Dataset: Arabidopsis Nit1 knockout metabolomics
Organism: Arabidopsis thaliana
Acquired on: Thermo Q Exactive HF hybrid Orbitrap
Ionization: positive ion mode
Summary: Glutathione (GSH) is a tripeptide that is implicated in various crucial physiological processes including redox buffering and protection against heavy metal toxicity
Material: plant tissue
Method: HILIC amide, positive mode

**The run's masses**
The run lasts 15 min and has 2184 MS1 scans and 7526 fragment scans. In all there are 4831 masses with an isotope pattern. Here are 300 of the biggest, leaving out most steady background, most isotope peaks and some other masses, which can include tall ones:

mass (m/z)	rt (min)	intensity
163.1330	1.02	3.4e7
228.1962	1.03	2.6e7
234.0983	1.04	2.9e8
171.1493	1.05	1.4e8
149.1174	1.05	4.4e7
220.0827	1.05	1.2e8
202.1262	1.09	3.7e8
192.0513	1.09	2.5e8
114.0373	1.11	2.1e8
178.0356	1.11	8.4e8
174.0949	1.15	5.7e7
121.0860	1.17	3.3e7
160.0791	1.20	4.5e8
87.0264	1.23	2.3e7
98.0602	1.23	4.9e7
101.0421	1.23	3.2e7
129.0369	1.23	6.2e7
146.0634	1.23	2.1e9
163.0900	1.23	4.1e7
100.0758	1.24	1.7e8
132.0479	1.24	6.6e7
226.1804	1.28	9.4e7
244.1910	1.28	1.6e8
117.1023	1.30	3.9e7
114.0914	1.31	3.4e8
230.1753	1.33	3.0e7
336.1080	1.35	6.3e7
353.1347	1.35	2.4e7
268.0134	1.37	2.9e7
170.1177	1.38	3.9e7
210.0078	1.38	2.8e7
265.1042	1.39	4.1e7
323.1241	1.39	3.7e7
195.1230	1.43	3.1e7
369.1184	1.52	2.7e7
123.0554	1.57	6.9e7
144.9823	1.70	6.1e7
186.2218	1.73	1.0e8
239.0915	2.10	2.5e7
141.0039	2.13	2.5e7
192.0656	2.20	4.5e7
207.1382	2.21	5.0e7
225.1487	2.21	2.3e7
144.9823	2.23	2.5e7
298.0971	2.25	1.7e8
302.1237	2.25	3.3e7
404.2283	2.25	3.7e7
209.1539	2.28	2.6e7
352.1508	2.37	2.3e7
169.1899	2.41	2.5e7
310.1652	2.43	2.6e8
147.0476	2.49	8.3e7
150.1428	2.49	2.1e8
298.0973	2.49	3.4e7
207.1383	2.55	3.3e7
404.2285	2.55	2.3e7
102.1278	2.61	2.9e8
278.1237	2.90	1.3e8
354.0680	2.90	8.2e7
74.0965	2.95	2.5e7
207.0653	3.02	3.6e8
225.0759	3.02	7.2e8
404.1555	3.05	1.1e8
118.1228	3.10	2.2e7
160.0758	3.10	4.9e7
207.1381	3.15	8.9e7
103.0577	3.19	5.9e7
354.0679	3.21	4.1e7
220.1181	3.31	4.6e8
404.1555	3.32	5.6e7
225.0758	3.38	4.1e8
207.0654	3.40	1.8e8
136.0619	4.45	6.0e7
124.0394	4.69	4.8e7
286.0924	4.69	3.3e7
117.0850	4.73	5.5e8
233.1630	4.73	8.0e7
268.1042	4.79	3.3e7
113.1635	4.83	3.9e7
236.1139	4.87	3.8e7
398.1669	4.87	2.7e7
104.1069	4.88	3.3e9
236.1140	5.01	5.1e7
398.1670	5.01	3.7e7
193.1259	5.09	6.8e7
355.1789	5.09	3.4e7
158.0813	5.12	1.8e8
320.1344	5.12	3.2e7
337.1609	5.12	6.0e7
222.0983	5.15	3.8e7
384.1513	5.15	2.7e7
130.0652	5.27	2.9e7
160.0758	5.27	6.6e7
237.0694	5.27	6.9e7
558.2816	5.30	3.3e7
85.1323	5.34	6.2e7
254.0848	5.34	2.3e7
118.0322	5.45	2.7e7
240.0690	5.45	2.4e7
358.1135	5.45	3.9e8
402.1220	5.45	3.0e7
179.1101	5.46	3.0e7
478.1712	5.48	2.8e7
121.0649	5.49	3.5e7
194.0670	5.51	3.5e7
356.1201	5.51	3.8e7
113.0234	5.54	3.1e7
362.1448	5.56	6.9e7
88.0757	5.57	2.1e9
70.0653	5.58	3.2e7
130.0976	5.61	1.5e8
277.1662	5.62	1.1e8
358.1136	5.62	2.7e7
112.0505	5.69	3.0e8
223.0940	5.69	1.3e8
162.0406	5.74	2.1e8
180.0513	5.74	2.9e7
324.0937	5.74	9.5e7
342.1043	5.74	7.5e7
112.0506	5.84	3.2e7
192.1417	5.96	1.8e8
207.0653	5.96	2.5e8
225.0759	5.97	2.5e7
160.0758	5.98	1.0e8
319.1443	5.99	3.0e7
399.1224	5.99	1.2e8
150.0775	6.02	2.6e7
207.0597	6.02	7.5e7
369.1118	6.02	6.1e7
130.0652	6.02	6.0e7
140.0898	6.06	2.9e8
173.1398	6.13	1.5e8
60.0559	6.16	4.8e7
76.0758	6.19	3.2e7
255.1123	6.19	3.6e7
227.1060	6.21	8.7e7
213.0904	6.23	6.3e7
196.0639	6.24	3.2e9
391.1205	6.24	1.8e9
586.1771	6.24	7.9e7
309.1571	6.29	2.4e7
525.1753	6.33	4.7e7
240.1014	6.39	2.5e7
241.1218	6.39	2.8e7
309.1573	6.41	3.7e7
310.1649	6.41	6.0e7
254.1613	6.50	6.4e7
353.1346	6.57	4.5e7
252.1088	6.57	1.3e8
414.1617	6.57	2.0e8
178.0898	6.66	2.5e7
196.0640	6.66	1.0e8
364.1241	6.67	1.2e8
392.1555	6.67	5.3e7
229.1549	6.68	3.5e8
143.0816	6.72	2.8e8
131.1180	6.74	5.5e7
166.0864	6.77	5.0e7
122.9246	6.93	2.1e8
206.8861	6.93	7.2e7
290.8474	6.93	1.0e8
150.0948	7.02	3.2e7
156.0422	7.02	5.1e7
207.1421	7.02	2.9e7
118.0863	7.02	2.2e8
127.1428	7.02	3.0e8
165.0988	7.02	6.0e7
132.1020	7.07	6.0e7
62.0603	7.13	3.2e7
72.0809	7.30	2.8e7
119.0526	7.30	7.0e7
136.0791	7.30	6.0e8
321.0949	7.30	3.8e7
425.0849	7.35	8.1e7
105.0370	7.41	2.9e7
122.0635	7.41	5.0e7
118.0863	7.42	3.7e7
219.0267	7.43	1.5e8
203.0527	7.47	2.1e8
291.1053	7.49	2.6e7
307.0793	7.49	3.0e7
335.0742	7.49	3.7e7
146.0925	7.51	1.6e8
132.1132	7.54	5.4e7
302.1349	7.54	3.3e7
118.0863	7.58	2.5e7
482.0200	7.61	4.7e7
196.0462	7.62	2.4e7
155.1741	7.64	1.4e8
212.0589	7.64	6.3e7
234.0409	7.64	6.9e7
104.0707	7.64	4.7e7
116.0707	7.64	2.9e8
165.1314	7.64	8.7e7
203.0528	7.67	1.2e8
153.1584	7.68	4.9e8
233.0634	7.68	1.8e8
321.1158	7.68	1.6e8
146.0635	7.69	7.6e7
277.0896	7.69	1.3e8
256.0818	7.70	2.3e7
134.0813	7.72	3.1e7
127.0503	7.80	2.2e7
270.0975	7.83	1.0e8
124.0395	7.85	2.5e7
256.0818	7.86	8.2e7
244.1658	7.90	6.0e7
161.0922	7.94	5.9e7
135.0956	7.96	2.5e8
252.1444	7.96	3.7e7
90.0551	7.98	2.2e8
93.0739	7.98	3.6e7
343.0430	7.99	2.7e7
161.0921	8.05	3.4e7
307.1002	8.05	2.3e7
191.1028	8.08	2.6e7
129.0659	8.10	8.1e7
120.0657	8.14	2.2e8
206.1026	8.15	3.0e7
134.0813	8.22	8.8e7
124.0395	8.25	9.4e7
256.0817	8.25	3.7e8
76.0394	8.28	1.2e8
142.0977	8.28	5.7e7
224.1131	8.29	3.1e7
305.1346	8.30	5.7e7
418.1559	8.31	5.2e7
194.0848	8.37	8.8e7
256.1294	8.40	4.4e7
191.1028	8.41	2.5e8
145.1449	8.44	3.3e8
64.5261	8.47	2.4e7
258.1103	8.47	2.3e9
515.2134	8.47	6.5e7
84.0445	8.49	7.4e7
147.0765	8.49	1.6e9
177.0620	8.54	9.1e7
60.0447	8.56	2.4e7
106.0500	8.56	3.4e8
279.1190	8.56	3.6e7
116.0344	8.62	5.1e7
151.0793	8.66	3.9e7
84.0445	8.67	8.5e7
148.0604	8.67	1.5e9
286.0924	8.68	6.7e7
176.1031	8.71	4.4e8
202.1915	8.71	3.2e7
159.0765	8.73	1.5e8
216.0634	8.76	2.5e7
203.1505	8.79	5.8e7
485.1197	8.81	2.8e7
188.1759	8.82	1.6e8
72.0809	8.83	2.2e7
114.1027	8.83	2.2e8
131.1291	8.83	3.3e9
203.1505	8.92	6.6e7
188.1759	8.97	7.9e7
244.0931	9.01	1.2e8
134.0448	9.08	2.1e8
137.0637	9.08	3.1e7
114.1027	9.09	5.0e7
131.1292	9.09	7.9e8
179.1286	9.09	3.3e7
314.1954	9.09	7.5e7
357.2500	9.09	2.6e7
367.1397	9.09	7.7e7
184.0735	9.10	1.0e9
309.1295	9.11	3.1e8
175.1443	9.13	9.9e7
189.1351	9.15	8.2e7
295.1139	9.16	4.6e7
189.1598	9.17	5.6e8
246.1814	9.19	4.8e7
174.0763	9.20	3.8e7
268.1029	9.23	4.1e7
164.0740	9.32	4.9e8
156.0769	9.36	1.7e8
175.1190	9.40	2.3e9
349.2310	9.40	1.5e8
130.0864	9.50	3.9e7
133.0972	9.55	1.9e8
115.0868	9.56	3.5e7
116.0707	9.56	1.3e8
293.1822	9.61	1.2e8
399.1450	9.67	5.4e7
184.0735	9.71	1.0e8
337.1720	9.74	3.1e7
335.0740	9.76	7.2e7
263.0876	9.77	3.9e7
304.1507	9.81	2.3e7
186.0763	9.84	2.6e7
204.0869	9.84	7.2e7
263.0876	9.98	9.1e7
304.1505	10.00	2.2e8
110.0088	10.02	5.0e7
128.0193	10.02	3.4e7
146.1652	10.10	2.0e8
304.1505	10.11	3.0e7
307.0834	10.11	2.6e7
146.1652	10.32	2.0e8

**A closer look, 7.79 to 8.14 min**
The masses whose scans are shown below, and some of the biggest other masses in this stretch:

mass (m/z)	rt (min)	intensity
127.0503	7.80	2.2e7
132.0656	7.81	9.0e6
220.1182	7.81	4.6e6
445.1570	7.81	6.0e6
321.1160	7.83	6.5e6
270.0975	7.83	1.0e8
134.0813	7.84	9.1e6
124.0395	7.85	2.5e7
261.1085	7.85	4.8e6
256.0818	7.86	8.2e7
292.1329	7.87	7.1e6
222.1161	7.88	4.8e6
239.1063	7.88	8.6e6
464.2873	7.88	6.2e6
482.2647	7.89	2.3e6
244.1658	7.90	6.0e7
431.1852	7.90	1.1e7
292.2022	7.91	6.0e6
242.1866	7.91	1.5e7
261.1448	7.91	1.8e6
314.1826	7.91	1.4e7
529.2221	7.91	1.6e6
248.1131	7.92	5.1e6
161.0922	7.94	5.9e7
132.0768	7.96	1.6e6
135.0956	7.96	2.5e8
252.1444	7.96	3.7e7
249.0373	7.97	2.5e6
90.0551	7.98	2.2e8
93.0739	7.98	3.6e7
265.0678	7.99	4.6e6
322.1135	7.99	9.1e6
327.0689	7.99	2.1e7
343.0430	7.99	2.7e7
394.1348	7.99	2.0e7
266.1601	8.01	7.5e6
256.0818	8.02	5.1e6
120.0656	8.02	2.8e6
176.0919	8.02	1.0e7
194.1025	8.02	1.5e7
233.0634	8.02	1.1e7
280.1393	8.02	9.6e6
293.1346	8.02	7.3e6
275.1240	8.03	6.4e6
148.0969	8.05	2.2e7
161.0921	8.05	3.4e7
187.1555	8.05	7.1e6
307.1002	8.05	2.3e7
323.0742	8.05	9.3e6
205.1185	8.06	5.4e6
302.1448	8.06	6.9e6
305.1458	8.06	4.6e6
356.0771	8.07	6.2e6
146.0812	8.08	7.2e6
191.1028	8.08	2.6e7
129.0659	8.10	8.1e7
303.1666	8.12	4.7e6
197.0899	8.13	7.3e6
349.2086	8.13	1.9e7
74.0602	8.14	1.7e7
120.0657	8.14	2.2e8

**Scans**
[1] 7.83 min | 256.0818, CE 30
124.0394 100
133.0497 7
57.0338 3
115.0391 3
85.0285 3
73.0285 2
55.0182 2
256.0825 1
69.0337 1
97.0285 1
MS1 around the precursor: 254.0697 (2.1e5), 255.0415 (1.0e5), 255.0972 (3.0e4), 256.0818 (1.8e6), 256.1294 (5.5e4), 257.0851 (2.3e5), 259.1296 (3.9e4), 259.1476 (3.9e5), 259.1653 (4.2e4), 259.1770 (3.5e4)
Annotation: Likely ribosylnicotinic acid, O=C([O-])c1ccc[n+](C2OC(CO)C(O)C2O)c1 (C11H14NO6, [M]+). Estimated probability 0.83.
Structure candidates for C11H13NO6 [M]+, most likely first:
83% ribosylnicotinic acid, O=C([O-])c1ccc[n+](C2OC(CO)C(O)C2O)c1
17% other
Fragment ions:
124.0394 = C6H6NO2+ (piece *[n+]1cccc(C(=O)[O-])c1)
133.0497 = C5H9O4+ (piece *C1OC(CO)C(O)C1O)
256.0825 = C11H14NO6+ (precursor)

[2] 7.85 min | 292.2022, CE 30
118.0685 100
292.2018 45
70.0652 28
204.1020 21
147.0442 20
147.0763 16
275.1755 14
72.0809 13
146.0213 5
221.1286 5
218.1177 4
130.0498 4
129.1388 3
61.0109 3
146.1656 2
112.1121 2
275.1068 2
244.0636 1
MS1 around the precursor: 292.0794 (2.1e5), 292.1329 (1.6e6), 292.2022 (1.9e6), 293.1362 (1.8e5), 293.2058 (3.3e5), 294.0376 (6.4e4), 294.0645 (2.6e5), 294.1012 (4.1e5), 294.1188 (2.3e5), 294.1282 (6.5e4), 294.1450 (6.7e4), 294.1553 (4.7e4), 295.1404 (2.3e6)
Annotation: Composition C16H26N3O2+; not identified further. This scan alone may not settle the call.

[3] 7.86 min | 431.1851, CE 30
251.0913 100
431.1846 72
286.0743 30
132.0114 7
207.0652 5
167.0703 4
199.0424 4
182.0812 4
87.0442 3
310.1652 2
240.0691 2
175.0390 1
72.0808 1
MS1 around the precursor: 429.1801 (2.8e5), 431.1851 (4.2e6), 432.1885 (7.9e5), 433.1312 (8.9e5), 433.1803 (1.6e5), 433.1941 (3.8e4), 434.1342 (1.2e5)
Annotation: Formula candidates: C19H31N2O7S+, score 0.87. Assuming C19H31N2O7S+: assigned product ions: 286.0743 C12H16NO5S+, 251.0913 C13H15O5+, 207.0652 C11H11O4+, 167.0703 C9H11O3+, 132.0114 C4H6NO2S+. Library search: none.

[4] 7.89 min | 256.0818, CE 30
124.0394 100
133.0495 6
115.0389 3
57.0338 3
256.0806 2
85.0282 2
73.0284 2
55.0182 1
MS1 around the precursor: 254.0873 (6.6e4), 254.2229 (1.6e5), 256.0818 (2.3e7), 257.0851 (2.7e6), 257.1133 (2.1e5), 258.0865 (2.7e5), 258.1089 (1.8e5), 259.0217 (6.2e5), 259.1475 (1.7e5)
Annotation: Likely ribosylnicotinic acid, O=C([O-])c1ccc[n+](C2OC(CO)C(O)C2O)c1 (C11H14NO6, [M]+). Estimated probability 0.83.
Structure candidates for C11H13NO6 [M]+, most likely first:
83% ribosylnicotinic acid, O=C([O-])c1ccc[n+](C2OC(CO)C(O)C2O)c1
17% other
Fragment ions:
124.0394 = C6H6NO2+ (piece *[n+]1cccc(C(=O)[O-])c1)
133.0495 = C5H9O4+ (piece *C1OC(CO)C(O)C1O)
256.0806 = C11H14NO6+ (precursor)

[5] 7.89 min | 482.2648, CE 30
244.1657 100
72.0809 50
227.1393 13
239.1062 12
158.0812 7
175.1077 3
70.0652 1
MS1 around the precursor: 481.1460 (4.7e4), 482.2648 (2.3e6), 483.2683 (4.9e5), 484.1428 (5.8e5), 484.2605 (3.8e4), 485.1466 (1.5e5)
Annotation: Small ions: 158.0812 C7H12NO3+, 72.0809 C4H10N+. Formula candidates: C27H36N3O5+, score 0.23. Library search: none.

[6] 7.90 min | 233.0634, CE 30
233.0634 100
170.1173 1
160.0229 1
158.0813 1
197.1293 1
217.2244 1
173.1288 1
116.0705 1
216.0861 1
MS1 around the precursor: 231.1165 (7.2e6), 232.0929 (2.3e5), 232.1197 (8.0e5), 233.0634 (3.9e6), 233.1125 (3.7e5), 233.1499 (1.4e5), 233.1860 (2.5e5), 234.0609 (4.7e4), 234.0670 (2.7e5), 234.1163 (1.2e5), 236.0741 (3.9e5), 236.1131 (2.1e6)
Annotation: Composition C7H14NaO7+; not identified further. Another ion of the same compound would help confirm this.

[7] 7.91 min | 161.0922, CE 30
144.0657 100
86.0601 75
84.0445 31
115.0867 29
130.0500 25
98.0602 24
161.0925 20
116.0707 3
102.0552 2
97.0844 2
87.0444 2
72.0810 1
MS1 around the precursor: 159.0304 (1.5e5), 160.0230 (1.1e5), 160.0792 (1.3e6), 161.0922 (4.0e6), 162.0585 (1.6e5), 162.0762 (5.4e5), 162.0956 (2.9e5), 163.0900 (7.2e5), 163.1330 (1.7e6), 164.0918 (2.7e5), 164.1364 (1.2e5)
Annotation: Tentatively N5-methylglutamine, CNC(=O)CCC(N)C(=O)O (C6H12N2O3, [M+H]+). Estimated probability 0.67.
Structure candidates for C6H12N2O3 [M+H]+, most likely first:
67% N5-methylglutamine, CNC(=O)CCC(N)C(=O)O
33% other
Fragment ions:
84.0445 = C4H6NO+
86.0601 = C4H8NO+
98.0602 = C5H8NO+
115.0867 = C5H11N2O+
130.0500 = C5H8NO3+
144.0657 = C6H10NO3+
161.0925 = C6H13N2O3+ (precursor)

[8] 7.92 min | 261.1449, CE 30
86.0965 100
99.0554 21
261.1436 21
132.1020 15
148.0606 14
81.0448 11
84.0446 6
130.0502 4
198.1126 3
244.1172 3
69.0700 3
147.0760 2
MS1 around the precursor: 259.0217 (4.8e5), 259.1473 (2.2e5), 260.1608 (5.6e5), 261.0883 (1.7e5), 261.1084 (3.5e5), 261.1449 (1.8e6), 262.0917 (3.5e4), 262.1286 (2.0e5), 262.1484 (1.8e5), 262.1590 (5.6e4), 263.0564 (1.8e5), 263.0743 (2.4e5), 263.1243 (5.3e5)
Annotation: [M+H]+ of C11H20N2O5; probably Leu-Glu, CC(C)CC(N)C(=O)NC(CCC(=O)O)C(=O)O or a near isomer. Estimated probability 0.85.
Fragment ions:
81.0448 = C4H5N2+
84.0446 = C4H6NO+
86.0965 = C5H12N+
99.0554 = C4H7N2O+
130.0502 = C5H8NO3+
132.1020 = C6H14NO2+
148.0606 = C5H10NO4+
261.1436 = C11H21N2O5+ (precursor)

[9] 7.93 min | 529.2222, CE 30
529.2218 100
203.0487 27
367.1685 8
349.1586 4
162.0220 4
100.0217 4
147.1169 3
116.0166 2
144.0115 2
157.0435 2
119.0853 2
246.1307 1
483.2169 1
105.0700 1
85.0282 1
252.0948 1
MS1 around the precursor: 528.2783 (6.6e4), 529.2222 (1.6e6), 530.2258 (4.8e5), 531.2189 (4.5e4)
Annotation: Mass differences fit C6H10O5 to 367.1685, C6H12O6 to 349.1586. Formula candidates: C24H37N2O9S+, score 0.82. Top candidate: [M+H]+ of C24H36N2O9S. Assuming C24H37N2O9S+: assigned product ions: 483.2169 C23H35N2O7S+, 367.1685 C18H27N2O4S+, 349.1586 C18H25N2O3S+, 246.1307 C15H20NS+, 162.0220 C5H8NO3S+, 157.0435 C6H9N2OS+, 147.1169 C11H15+, 144.0115 C5H6NO2S+, 119.0853 C9H11+, 116.0166 C4H6NOS+, 100.0217 C4H6NS+. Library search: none.

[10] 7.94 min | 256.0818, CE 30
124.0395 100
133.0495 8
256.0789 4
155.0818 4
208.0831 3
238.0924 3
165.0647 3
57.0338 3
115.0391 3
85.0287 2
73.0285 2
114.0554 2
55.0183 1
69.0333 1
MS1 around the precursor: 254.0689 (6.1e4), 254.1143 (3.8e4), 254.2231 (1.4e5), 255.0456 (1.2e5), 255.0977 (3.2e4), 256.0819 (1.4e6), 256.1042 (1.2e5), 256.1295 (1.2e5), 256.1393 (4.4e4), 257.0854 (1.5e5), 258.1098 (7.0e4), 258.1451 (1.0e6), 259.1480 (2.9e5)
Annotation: Likely ribosylnicotinic acid, O=C([O-])c1ccc[n+](C2OC(CO)C(O)C2O)c1 (C11H14NO6, [M]+). Estimated probability 0.82.
Structure candidates for C11H13NO6 [M]+, most likely first:
82% ribosylnicotinic acid, O=C([O-])c1ccc[n+](C2OC(CO)C(O)C2O)c1
18% other
Fragment ions:
124.0395 = C6H6NO2+ (piece *[n+]1cccc(C(=O)[O-])c1)
133.0495 = C5H9O4+ (piece *C1OC(CO)C(O)C1O)
256.0789 = C11H14NO6+ (precursor)

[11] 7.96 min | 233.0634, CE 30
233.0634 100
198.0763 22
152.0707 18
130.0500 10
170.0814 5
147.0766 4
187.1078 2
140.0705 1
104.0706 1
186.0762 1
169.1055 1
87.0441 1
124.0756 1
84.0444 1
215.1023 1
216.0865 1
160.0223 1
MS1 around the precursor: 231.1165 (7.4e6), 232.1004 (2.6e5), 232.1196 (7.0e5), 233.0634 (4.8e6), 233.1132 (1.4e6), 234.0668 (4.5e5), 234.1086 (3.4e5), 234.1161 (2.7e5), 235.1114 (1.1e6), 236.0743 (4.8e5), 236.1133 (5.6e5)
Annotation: Best ion formula, uncertain: C7H14NaO7+. Another ion of the same compound would help confirm this.

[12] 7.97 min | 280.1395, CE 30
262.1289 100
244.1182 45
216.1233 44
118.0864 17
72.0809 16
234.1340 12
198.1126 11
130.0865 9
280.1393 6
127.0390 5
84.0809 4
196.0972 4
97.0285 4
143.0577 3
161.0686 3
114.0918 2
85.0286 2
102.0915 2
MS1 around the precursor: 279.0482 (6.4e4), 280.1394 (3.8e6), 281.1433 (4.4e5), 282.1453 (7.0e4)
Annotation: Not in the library, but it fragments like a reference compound (CC(C)CC(NC(C=O)C(O)C(O)C(O)CO)C(=O)O) offset by -14.0157 = -CH2. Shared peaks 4, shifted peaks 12. Formula C11H21NO7, [M+H]+. Most simply one CH2 fewer (demethylated form or lower homolog), position undetermined. Treat the relationship as a lead only.
Fragment ions:
72.0809 = C4H10N+
85.0286 = C4H5O2+
97.0285 = C5H5O2+
114.0918 = C6H12NO+
118.0864 = C5H12NO2+
127.0390 = C6H7O3+
196.0972 = C10H14NO3+
198.1126 = C10H16NO3+
216.1233 = C10H18NO4+
234.1340 = C10H20NO5+
244.1182 = C11H18NO5+
262.1289 = C11H20NO6+
280.1393 = C11H22NO7+ (precursor)

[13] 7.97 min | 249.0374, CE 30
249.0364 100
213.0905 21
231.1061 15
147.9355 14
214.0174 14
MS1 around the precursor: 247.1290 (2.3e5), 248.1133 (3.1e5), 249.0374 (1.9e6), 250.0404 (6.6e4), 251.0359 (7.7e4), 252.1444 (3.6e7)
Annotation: Best ion formula, uncertain: C7H14KO7+. Another ion of the same compound would help confirm this.

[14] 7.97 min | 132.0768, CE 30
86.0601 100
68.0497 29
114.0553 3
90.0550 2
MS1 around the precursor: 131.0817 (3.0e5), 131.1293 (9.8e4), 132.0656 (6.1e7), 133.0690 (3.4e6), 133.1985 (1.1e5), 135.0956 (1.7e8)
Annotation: Tentatively Creatine, CN(CC(=O)O)C(=N)N (C4H9N3O2, [M+H]+). The spectrum may be mixed.

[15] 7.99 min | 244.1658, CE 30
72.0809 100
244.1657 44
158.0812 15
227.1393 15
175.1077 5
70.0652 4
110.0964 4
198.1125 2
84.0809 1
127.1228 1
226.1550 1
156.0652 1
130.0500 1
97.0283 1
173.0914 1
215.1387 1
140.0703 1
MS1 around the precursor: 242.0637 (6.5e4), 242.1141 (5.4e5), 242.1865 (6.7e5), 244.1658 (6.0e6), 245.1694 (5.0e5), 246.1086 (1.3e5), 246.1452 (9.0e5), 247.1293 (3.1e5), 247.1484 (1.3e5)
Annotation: Ion C11H22N3O3+, likely [M+H]+ of C11H21N3O3; structure open. Estimated probability 0.74.
Fragment ions:
70.0652 = C4H8N+
72.0809 = C4H10N+
158.0812 = C7H12NO3+
175.1077 = C7H15N2O3+
227.1393 = C11H19N2O3+
244.1657 = C11H22N3O3+ (precursor)

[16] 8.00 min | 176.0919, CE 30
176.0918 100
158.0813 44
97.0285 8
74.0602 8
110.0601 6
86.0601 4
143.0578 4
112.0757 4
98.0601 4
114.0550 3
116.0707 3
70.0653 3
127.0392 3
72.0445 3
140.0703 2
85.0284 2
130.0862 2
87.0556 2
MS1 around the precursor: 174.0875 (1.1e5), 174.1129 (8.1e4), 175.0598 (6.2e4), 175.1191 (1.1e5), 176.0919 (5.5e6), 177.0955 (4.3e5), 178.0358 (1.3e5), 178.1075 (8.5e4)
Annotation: Composition C7H14NO4+; not identified further. Estimated probability 1.00.
Fragment ions:
70.0653 = C4H8N+
72.0445 = C3H6NO+
74.0602 = C3H8NO+
85.0284 = C4H5O2+
86.0601 = C4H8NO+
97.0285 = C5H5O2+
98.0601 = C5H8NO+
110.0601 = C6H8NO+
112.0757 = C6H10NO+
114.0550 = C5H8NO2+
116.0707 = C5H10NO2+
127.0392 = C6H7O3+
130.0862 = C6H12NO2+
140.0703 = C7H10NO2+
158.0813 = C7H12NO3+
176.0918 = C7H14NO4+ (precursor)

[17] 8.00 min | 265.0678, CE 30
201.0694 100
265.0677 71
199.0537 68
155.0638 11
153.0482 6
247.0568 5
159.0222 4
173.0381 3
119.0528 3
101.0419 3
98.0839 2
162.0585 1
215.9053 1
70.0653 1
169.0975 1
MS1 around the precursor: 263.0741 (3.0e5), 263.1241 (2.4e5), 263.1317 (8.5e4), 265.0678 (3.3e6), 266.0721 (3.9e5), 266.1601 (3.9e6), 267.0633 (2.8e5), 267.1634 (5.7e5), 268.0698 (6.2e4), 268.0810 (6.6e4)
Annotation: Ion C9H17N2O3S2+, likely [M+H]+ of C9H16N2O3S2; structure open. Estimated probability 0.99.
Structure candidates for C9H16N2O3S2 [M+H]+, most likely first:
16% C[S+]([O-])CCCCNC1=NC(C(=O)O)CS1 (in silico)
84% other
Fragment ions:
153.0482 = C7H9N2S+
155.0638 = C7H11N2S+
199.0537 = C8H11N2O2S+
201.0694 = C8H13N2O2S+
247.0568 = C9H15N2O2S2+
265.0677 = C9H17N2O3S2+ (precursor)

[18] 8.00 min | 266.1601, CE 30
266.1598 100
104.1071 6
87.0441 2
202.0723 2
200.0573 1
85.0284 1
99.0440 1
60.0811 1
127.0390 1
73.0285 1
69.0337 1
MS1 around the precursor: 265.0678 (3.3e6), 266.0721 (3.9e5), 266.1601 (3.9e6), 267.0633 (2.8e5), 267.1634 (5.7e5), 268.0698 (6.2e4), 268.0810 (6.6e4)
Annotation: Ion C11H24NO6+, likely [M]+ of C11H24NO6; structure open. Estimated probability 0.91. Class: Organooxygen compounds.
Structure candidates for C11H24NO6 [M]+, most likely first:
43% C[N+](C)(C)CCOC1OC(CO)C(O)C(O)C1O
30% C[N+](C)(C)CCOCC1OC(O)C(O)C(O)C1O
27% other
Fragment ions:
60.0811 = C3H10N+
69.0337 = C4H5O+
73.0285 = C3H5O2+
85.0284 = C4H5O2+
87.0441 = C4H7O2+
99.0440 = C5H7O2+
104.1071 = C5H14NO+
127.0390 = C6H7O3+
266.1598 = C11H24NO6+ (precursor)

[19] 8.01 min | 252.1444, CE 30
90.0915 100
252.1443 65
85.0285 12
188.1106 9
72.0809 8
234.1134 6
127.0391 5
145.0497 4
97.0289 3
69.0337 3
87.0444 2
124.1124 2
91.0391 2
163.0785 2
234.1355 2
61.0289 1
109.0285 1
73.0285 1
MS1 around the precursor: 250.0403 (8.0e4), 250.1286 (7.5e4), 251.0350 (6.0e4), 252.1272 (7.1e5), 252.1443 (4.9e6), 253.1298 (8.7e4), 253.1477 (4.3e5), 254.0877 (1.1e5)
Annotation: Ion C10H22NO6+, likely [M+H]+ of C10H21NO6; structure open. Estimated probability 0.91.
Fragment ions:
72.0809 = C4H10N+
85.0285 = C4H5O2+
90.0915 = C4H12NO+
127.0391 = C6H7O3+
252.1443 = C10H22NO6+ (precursor)

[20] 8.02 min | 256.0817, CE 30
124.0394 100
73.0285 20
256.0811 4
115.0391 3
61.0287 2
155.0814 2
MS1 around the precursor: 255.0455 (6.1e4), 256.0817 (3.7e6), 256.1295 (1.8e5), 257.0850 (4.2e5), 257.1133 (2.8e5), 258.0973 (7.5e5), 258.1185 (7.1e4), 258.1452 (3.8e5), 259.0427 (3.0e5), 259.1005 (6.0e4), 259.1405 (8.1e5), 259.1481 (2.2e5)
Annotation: Likely ribosylnicotinic acid, O=C([O-])c1ccc[n+](C2OC(CO)C(O)C2O)c1 (C11H14NO6, [M]+). Estimated probability 0.81.
Structure candidates for C11H13NO6 [M]+, most likely first:
81% ribosylnicotinic acid, O=C([O-])c1ccc[n+](C2OC(CO)C(O)C2O)c1
19% other
Fragment ions:
73.0285 = C3H5O2+
124.0394 = C6H6NO2+ (piece *[n+]1cccc(C(=O)[O-])c1)
256.0811 = C11H14NO6+ (precursor)

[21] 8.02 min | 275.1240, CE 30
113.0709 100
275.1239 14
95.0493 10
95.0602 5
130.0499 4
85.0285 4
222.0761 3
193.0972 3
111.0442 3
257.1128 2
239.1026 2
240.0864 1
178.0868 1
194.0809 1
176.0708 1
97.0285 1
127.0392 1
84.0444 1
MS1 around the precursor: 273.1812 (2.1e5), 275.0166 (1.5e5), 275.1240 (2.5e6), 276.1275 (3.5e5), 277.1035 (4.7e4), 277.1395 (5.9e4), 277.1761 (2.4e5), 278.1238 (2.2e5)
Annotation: Composition C11H19N2O6+; not identified further. Estimated probability 0.99.
Fragment ions:
95.0493 = C6H7O+
95.0602 = C5H7N2+
113.0709 = C5H9N2O+
130.0499 = C5H8NO3+
275.1239 = C11H19N2O6+ (precursor)

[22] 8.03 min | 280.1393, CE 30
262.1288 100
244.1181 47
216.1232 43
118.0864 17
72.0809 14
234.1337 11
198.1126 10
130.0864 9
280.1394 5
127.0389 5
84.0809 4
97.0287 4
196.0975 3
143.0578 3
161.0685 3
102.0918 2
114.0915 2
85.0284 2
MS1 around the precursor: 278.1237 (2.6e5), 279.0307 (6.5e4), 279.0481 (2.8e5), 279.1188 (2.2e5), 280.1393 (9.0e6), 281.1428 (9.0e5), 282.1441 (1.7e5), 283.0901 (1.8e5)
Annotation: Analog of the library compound (CC(C)CC(NC(C=O)C(O)C(O)C(O)CO)C(=O)O); mass difference -14.0157, -CH2. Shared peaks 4, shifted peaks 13. So [M+H]+ of C11H21NO7. Most simply one CH2 fewer (demethylated form or lower homolog), position undetermined. The scaffold is a hypothesis.
Fragment ions:
72.0809 = C4H10N+
85.0284 = C4H5O2+
97.0287 = C5H5O2+
114.0915 = C6H12NO+
118.0864 = C5H12NO2+
127.0389 = C6H7O3+
196.0975 = C10H14NO3+
198.1126 = C10H16NO3+
216.1232 = C10H18NO4+
234.1337 = C10H20NO5+
244.1181 = C11H18NO5+
262.1288 = C11H20NO6+
280.1394 = C11H22NO7+ (precursor)

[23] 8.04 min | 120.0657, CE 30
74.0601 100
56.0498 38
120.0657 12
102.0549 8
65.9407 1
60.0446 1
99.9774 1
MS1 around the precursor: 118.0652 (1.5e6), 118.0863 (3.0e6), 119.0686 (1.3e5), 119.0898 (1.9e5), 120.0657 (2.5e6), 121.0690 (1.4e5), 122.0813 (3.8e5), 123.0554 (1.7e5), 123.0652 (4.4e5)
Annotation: Composition C4H10NO3+; not identified further. Estimated probability 1.00.
Fragment ions:
56.0498 = C3H6N+
74.0601 = C3H8NO+
102.0549 = C4H8NO2+
120.0657 = C4H10NO3+ (precursor)

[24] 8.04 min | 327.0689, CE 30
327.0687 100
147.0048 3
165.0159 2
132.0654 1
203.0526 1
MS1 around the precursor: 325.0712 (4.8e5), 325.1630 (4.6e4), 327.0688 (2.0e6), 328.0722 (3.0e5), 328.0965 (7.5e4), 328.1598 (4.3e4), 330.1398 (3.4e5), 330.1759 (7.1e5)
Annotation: Composition C12H16NaO9+; not identified further. Estimated probability 0.95.
Structure candidates for C12H16O9 [M+Na]+, most likely first:
7% O=C(O)c1ccc(COC2OC(CO)C(O)C(O)C2O)o1 (in silico)
5% OCC1OC(Oc2c(O)cc(O)cc2O)C(O)C(O)C1O
4% O=c1cc(COC2OC(CO)C(O)C(O)C2O)occ1O
84% other
Fragment ions:
147.0048 = C6H4NaO3+
165.0159 = C6H6NaO4+
203.0526 = C6H12NaO6+
327.0687 = C12H16NaO9+ (precursor)

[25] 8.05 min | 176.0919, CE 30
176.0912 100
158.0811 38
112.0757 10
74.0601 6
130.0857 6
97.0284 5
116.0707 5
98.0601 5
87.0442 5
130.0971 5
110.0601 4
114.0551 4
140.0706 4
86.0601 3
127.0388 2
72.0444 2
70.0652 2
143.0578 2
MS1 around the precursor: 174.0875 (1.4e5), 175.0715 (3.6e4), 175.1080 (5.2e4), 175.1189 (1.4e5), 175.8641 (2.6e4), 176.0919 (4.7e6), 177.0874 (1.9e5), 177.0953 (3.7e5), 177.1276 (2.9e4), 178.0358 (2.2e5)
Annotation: Composition C7H14NO4+; not identified further. Estimated probability 1.00.
Fragment ions:
70.0652 = C4H8N+
72.0444 = C3H6NO+
74.0601 = C3H8NO+
86.0601 = C4H8NO+
87.0442 = C4H7O2+
97.0284 = C5H5O2+
98.0601 = C5H8NO+
110.0601 = C6H8NO+
112.0757 = C6H10NO+
114.0551 = C5H8NO2+
116.0707 = C5H10NO2+
127.0388 = C6H7O3+
130.0857 = C6H12NO2+
140.0706 = C7H10NO2+
158.0811 = C7H12NO3+
176.0912 = C7H14NO4+ (precursor)

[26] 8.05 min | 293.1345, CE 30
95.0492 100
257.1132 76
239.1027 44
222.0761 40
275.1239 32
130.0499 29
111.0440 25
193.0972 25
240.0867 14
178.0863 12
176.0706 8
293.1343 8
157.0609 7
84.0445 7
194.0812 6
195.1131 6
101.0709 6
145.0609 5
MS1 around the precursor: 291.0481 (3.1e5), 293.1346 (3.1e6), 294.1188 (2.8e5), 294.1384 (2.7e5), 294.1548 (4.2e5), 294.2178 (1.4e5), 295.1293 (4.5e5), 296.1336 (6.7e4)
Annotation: Ion C11H21N2O7+, likely [M+H]+ of C11H20N2O7; structure open. Estimated probability 0.98.
Fragment ions:
84.0445 = C4H6NO+
95.0492 = C6H7O+
101.0709 = C4H9N2O+
111.0440 = C6H7O2+
130.0499 = C5H8NO3+
145.0609 = C5H9N2O3+
157.0609 = C6H9N2O3+
176.0706 = C10H10NO2+
178.0863 = C10H12NO2+
193.0972 = C10H13N2O2+
194.0812 = C10H12NO3+
195.1131 = C10H15N2O2+
222.0761 = C11H12NO4+
239.1027 = C11H15N2O4+
240.0867 = C11H14NO5+
257.1132 = C11H17N2O5+
275.1239 = C11H19N2O6+
293.1343 = C11H21N2O7+ (precursor)

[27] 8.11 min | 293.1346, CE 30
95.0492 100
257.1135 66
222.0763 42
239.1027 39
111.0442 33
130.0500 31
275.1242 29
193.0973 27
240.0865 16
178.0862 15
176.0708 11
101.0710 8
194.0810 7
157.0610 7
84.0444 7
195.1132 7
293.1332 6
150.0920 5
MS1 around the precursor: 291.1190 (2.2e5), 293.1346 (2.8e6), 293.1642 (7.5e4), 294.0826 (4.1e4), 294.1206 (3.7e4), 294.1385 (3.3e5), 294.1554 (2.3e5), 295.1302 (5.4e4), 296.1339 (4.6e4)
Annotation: Ion C11H21N2O7+, likely [M+H]+ of C11H20N2O7; structure open. Estimated probability 0.98.
Fragment ions:
84.0444 = C4H6NO+
95.0492 = C6H7O+
101.0710 = C4H9N2O+
111.0442 = C6H7O2+
130.0500 = C5H8NO3+
150.0920 = C9H12NO+
157.0610 = C6H9N2O3+
176.0708 = C10H10NO2+
178.0862 = C10H12NO2+
193.0973 = C10H13N2O2+
194.0810 = C10H12NO3+
195.1132 = C10H15N2O2+
222.0763 = C11H12NO4+
239.1027 = C11H15N2O4+
240.0865 = C11H14NO5+
257.1135 = C11H17N2O5+
275.1242 = C11H19N2O6+
293.1332 = C11H21N2O7+ (precursor)

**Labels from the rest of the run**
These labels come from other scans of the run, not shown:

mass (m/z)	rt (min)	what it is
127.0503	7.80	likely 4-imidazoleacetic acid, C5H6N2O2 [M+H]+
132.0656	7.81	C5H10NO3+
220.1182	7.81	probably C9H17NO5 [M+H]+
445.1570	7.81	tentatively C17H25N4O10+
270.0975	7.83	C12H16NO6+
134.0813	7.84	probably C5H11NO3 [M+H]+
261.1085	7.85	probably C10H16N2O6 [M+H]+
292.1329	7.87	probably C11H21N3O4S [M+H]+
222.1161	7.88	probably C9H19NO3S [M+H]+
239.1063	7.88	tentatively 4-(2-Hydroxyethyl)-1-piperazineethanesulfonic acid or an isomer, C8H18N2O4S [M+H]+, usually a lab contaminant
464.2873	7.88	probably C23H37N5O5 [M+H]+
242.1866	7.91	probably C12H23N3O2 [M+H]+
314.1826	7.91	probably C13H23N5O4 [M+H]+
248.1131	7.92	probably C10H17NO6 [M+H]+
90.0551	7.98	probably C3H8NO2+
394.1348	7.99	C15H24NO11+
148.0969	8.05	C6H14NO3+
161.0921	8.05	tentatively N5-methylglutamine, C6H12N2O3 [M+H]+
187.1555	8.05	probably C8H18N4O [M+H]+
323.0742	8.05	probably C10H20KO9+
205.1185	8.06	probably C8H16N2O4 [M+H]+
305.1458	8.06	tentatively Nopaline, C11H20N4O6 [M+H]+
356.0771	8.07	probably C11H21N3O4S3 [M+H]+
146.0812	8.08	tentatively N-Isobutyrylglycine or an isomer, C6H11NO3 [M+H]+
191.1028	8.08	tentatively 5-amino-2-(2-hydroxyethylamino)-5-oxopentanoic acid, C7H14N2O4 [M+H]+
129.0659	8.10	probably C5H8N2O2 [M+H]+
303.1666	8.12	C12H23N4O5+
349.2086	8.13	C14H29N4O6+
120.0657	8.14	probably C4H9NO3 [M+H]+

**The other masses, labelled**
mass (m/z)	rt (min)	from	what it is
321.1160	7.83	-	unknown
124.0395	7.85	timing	probably an in-source fragment of the molecule that gives 256.0818 (likely ribosylnicotinic acid)
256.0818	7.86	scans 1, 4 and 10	likely ribosylnicotinic acid, C11H14NO6 [M]+
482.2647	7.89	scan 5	unknown
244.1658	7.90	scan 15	probably C11H21N3O3 [M+H]+
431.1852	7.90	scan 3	unknown
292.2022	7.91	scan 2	probably C16H26N3O2+
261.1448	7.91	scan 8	likely Leu-Glu or an isomer, C11H20N2O5 [M+H]+
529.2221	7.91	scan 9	unknown
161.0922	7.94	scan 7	tentatively N5-methylglutamine, C6H12N2O3 [M+H]+
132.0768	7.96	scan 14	tentatively Creatine, C4H9N3O2 [M+H]+ (the spectrum may be mixed)
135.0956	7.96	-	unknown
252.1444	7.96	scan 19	probably C10H21NO6 [M+H]+
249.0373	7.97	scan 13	tentatively C7H14KO7+
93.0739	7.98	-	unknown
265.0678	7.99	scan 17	probably C9H16N2O3S2 [M+H]+
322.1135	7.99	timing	probably [M+NH4]+ of the molecule that gives 327.0689 (C12H16O9)
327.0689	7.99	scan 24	C12H16NaO9+, which with 322.1135 and 343.0430 fits [M+Na]+ of C12H16O9
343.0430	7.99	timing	probably [M+K]+ of the molecule that gives 327.0689 (C12H16O9)
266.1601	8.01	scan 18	probably C11H24NO6 [M]+
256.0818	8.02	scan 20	likely ribosylnicotinic acid, C11H14NO6 [M]+
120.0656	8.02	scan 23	C4H10NO3+
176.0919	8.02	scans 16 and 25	C7H14NO4+
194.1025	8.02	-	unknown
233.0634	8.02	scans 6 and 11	probably C7H14NaO7+
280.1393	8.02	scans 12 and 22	probably C11H21NO7 [M+H]+
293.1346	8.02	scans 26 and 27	probably C11H20N2O7 [M+H]+
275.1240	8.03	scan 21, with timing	C11H19N2O6+, probably an in-source fragment of the molecule that gives 293.1346 (C11H20N2O7)
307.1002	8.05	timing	probably [M+Na]+ of the molecule that gives 323.0742 (C10H20O9)
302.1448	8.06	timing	probably [M+NH4]+ of the molecule that gives 323.0742 (C10H20O9)
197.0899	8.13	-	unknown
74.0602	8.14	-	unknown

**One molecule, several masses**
- At 7.86 min, 2 masses probably come from one molecule, likely ribosylnicotinic acid (C11H14NO6): 256.0818 [M]+ and 124.0395 fragment.
- At 7.99 min, 3 masses probably come from one molecule, C12H16O9: 327.0689 [M+Na]+, 322.1135 [M+NH4]+ and 343.0430 [M+K]+.
- At 8.02 min, 2 masses probably come from one molecule, C11H20N2O7: 293.1346 [M+H]+ and 275.1240 fragment.
- At 8.05 min, 3 masses probably come from one molecule, C10H20O9: 323.0742 [M+K]+, 307.1002 [M+Na]+ and 302.1448 [M+NH4]+.